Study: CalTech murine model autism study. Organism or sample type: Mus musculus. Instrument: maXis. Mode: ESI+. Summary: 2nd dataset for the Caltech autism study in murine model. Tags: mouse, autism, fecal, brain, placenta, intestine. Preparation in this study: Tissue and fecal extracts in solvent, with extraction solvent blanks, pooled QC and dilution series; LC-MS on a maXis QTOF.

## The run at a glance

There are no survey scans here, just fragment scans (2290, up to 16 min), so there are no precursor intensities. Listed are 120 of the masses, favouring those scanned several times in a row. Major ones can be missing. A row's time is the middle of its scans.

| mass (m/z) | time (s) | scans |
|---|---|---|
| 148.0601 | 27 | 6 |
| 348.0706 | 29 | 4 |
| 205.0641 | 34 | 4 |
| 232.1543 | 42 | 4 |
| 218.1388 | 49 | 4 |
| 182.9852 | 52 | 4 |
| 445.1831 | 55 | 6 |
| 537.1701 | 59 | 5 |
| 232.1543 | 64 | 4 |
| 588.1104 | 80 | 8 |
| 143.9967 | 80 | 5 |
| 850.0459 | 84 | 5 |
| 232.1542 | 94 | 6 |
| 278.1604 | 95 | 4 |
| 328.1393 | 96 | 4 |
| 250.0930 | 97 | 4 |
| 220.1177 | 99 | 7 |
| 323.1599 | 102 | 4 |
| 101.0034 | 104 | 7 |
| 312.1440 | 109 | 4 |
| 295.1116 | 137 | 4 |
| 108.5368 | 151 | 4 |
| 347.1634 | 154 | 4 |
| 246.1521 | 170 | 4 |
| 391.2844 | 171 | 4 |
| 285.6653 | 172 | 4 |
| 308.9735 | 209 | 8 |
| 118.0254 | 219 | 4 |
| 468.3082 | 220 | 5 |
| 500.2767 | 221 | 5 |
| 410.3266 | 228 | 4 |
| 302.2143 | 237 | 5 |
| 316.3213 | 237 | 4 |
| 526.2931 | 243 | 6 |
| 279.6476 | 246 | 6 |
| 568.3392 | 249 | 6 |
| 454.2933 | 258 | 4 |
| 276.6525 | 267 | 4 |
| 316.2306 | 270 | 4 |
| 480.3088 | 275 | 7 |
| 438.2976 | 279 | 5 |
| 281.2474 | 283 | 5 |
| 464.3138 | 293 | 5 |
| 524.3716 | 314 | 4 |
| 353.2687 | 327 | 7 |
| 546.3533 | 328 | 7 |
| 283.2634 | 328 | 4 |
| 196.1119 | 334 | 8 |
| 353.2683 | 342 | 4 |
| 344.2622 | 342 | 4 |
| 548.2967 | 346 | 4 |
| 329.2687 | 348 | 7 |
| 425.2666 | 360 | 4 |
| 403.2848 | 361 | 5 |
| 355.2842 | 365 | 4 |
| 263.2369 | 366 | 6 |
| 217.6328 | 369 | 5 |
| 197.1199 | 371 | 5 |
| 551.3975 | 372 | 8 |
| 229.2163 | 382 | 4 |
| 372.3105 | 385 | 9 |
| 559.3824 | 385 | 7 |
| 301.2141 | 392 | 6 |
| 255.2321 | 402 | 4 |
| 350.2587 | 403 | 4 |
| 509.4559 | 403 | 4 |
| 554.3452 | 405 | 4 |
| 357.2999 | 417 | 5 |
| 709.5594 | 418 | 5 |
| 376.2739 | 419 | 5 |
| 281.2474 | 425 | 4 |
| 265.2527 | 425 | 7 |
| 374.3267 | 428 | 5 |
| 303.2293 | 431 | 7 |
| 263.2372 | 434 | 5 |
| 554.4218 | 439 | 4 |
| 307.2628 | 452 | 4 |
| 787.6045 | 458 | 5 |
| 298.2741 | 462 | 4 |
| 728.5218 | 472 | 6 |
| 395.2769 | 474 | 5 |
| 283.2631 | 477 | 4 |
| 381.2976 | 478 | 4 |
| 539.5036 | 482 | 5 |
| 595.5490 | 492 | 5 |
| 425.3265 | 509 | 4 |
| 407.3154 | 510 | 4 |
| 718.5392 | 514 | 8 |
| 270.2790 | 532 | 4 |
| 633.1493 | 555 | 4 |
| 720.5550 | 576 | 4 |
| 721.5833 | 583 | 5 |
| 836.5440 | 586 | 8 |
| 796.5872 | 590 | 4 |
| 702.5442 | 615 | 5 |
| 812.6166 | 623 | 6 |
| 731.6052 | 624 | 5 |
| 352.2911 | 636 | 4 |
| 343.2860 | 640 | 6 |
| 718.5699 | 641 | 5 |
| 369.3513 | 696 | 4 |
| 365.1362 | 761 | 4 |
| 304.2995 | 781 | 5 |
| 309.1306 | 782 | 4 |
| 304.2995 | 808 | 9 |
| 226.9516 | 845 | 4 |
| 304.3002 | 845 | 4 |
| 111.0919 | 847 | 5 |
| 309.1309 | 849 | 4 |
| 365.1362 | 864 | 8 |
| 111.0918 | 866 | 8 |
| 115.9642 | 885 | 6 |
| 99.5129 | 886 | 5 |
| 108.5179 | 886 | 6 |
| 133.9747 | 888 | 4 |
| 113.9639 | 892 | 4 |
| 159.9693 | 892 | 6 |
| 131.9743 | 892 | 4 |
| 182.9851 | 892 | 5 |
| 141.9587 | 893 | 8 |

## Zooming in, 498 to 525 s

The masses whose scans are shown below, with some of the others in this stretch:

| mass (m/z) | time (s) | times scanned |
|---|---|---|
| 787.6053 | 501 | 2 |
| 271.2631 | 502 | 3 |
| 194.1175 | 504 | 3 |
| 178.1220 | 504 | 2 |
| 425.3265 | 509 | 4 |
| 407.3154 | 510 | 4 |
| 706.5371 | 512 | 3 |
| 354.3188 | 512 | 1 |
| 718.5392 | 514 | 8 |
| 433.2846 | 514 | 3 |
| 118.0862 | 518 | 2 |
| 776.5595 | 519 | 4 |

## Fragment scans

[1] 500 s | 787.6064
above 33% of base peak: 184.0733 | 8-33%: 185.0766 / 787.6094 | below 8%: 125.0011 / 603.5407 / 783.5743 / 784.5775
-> The ion is C44H85NO8P+. What was isolated is the M+1 isotope of that ion. Estimated probability 0.92.

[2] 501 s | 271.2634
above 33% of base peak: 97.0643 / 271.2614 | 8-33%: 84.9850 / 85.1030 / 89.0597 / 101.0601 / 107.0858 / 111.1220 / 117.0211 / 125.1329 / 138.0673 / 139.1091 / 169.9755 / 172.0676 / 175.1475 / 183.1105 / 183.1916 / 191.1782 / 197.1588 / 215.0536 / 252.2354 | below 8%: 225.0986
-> By mass alone: 125.1329 C9H17+, 101.0601 C5H9O2+, 89.0597 C4H9O2+.

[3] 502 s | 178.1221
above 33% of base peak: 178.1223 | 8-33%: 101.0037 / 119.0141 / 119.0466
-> The ion is C11H16NO+. This scan alone may not settle the call.

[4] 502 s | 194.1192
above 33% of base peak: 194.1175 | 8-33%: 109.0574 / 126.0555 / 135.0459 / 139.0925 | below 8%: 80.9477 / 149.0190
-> Losses from the precursor: C3H9N to 135.0459. By mass alone: 126.0555 C6H8NO2+.

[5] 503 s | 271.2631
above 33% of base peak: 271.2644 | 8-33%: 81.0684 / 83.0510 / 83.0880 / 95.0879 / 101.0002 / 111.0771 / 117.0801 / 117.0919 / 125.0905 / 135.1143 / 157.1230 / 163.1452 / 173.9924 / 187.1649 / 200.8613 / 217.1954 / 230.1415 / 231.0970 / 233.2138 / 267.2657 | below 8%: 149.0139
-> Tentative composition C17H35O2+.

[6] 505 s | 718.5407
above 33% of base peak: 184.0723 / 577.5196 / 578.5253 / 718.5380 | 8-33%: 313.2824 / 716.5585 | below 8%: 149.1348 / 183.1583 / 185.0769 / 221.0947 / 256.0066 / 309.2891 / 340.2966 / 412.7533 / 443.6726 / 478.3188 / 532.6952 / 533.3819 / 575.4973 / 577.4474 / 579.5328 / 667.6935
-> The ion is C39H77NO8P+. This scan alone may not settle the call. Estimated probability 0.92.
Assigned peaks:
  718.5380 C39H77NO8P+ precursor
  577.5196 C37H69O4+
  221.0947 C9H18O4P+

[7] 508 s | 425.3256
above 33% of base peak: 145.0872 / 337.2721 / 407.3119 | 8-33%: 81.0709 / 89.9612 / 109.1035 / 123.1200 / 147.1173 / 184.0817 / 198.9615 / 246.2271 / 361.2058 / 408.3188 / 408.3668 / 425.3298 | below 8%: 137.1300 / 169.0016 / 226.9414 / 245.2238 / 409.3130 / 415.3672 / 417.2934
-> Tentative composition C25H45O5+.

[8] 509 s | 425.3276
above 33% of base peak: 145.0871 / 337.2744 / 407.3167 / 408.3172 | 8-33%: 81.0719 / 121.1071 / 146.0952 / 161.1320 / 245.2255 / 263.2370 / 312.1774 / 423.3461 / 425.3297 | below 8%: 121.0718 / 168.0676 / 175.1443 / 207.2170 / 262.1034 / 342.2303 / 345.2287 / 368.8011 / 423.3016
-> Tentative composition C25H45O5+.
Assigned peaks:
  425.3297 C25H45O5+ precursor
  407.3167 C25H43O4+ (loss of H2O)
  337.2744 C21H37O3+ (loss of C4H8O2)
  263.2370 C18H31O+
  161.1320 C12H17+
  145.0871 C7H13O3+

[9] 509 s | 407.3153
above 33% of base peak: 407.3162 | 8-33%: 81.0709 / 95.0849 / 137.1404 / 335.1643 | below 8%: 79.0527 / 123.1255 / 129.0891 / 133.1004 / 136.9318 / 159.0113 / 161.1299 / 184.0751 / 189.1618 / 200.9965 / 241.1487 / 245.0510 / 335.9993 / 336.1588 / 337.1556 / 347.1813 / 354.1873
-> Tentative composition C25H43O4+.

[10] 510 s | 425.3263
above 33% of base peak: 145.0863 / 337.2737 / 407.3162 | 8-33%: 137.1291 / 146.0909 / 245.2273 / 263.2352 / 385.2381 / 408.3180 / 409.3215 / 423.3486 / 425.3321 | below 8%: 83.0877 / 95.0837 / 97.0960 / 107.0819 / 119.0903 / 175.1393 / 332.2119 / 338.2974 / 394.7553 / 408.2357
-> Tentative composition C25H45O5+.
Assigned peaks:
  407.3162 C25H43O4+ (loss of H2O)
  337.2737 C21H37O3+ (loss of C4H8O2)
  245.2273 C18H29+
  145.0863 C7H13O3+

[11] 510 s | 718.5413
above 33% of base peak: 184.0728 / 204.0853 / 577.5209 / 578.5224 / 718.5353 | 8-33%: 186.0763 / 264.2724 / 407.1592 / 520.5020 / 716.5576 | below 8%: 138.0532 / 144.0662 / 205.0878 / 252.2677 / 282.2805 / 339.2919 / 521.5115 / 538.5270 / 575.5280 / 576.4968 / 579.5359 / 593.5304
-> The ion is C39H77NO8P+. This scan alone may not settle the call. Estimated probability 0.92.
Assigned peaks:
  718.5353 C39H77NO8P+ precursor
  579.5359 C37H71O4+
  577.5209 C37H69O4+
  282.2805 C18H36NO+
  184.0728 C5H15NO4P+
  144.0662 C6H10NO3+

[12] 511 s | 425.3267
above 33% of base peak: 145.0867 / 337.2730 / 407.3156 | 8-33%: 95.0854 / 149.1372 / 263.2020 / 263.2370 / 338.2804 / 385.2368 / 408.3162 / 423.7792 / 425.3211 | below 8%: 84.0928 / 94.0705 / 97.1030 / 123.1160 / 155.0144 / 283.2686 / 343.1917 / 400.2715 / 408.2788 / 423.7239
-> Tentative composition C25H45O5+.
Assigned peaks:
  407.3156 C25H43O4+ (loss of H2O)
  337.2730 C21H37O3+ (loss of C4H8O2)
  263.2370 C18H31O+
  263.2020 C17H27O2+
  145.0867 C7H13O3+
  95.0854 C7H11+

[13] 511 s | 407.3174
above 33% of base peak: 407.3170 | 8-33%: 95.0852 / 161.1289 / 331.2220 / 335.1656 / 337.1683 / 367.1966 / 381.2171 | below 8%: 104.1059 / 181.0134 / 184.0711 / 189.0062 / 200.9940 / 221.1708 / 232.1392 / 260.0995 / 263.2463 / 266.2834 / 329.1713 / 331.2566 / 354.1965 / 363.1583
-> Tentative composition C25H43O4+. This scan alone may not settle the call.

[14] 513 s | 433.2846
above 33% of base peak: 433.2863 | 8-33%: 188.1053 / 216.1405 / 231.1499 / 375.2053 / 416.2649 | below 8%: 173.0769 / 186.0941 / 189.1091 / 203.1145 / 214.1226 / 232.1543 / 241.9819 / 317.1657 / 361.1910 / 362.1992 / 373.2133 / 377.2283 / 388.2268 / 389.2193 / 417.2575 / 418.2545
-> Tentative composition C28H37N2O2+.

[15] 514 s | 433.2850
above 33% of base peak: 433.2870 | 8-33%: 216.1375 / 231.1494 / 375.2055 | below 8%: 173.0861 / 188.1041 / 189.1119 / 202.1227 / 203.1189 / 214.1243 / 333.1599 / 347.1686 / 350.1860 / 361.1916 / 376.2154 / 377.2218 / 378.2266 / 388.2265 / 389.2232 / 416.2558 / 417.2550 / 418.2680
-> The ion is C28H37N2O2+.

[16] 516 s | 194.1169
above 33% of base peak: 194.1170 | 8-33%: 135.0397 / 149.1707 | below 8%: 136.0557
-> The ion is C11H16NO2+. This scan alone may not settle the call.

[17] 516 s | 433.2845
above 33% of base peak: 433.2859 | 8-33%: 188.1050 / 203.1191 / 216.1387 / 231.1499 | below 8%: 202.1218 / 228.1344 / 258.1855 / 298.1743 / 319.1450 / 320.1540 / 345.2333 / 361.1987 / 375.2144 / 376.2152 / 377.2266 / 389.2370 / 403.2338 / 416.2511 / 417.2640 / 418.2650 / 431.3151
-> Tentative composition C28H37N2O2+. This scan alone may not settle the call.

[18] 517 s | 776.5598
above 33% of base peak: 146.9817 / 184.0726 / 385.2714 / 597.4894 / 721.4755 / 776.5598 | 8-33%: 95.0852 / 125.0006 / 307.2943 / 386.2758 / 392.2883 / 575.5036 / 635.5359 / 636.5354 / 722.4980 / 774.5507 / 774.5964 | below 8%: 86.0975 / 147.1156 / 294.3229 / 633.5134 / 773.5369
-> The ion is C45H79NO7P+. This scan alone may not settle the call. Estimated probability 0.95.
Assigned peaks:
  776.5598 C45H79NO7P+ precursor
  597.4894 C39H65O4+
  575.5036 C37H67O4+
  385.2714 C18H42O6P+
  125.0006 C2H6O4P+
  95.0852 C7H11+
  86.0975 C5H12N+

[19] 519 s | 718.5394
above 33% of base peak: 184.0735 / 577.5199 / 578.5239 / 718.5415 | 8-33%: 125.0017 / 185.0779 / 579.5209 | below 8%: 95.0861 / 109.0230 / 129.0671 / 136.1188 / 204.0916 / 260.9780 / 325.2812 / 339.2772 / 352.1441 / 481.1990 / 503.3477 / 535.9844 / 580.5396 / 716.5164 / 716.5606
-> The ion is C39H77NO8P+. This scan alone may not settle the call. Estimated probability 0.98.
Assigned peaks:
  718.5415 C39H77NO8P+ precursor
  577.5199 C37H69O4+
  184.0735 C5H15NO4P+
  95.0861 C7H11+

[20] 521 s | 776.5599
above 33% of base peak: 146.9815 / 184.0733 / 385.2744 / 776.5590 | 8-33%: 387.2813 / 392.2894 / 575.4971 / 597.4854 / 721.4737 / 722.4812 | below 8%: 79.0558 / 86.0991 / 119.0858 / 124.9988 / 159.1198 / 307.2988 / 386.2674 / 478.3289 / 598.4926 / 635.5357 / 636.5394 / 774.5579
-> Tentative composition C45H79NO7P+. Estimated probability 0.53.
Assigned peaks:
  776.5590 C45H79NO7P+ precursor
  597.4854 C32H70O7P+
  478.3289 C24H49NO6P+
  386.2674 C17H41NO6P+
  385.2744 C25H37O3+
  307.2988 C21H39O+
  184.0733 C5H15NO4P+
  119.0858 C9H11+

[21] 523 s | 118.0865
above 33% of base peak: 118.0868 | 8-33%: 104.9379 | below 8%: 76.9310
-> Tentative composition C5H12NO2+.

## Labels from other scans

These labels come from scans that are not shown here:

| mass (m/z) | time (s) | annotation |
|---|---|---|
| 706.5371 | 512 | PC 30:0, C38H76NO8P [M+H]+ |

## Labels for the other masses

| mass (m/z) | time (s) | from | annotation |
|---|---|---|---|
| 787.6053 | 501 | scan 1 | perhaps an isotope peak of C44H85NO8P+ |
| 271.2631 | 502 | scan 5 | tentatively C17H35O2+ |
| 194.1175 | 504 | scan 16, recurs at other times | probably C11H16NO2+ (perhaps background, or a peak's tail) |
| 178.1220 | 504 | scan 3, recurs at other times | probably C11H16NO+ (perhaps background, or a peak's tail) |
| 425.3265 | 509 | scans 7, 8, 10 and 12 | tentatively C25H45O5+ |
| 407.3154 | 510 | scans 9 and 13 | tentatively C25H43O4+ |
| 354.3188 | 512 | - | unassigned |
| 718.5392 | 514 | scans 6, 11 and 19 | probably C39H77NO8P+ |
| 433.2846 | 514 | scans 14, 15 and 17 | tentatively C28H37N2O2+ |
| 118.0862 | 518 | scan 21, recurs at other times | tentatively C5H12NO2+ (perhaps background, or a peak's tail) |
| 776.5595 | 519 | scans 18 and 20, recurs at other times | probably C45H79NO7P+ (perhaps background, or a peak's tail) |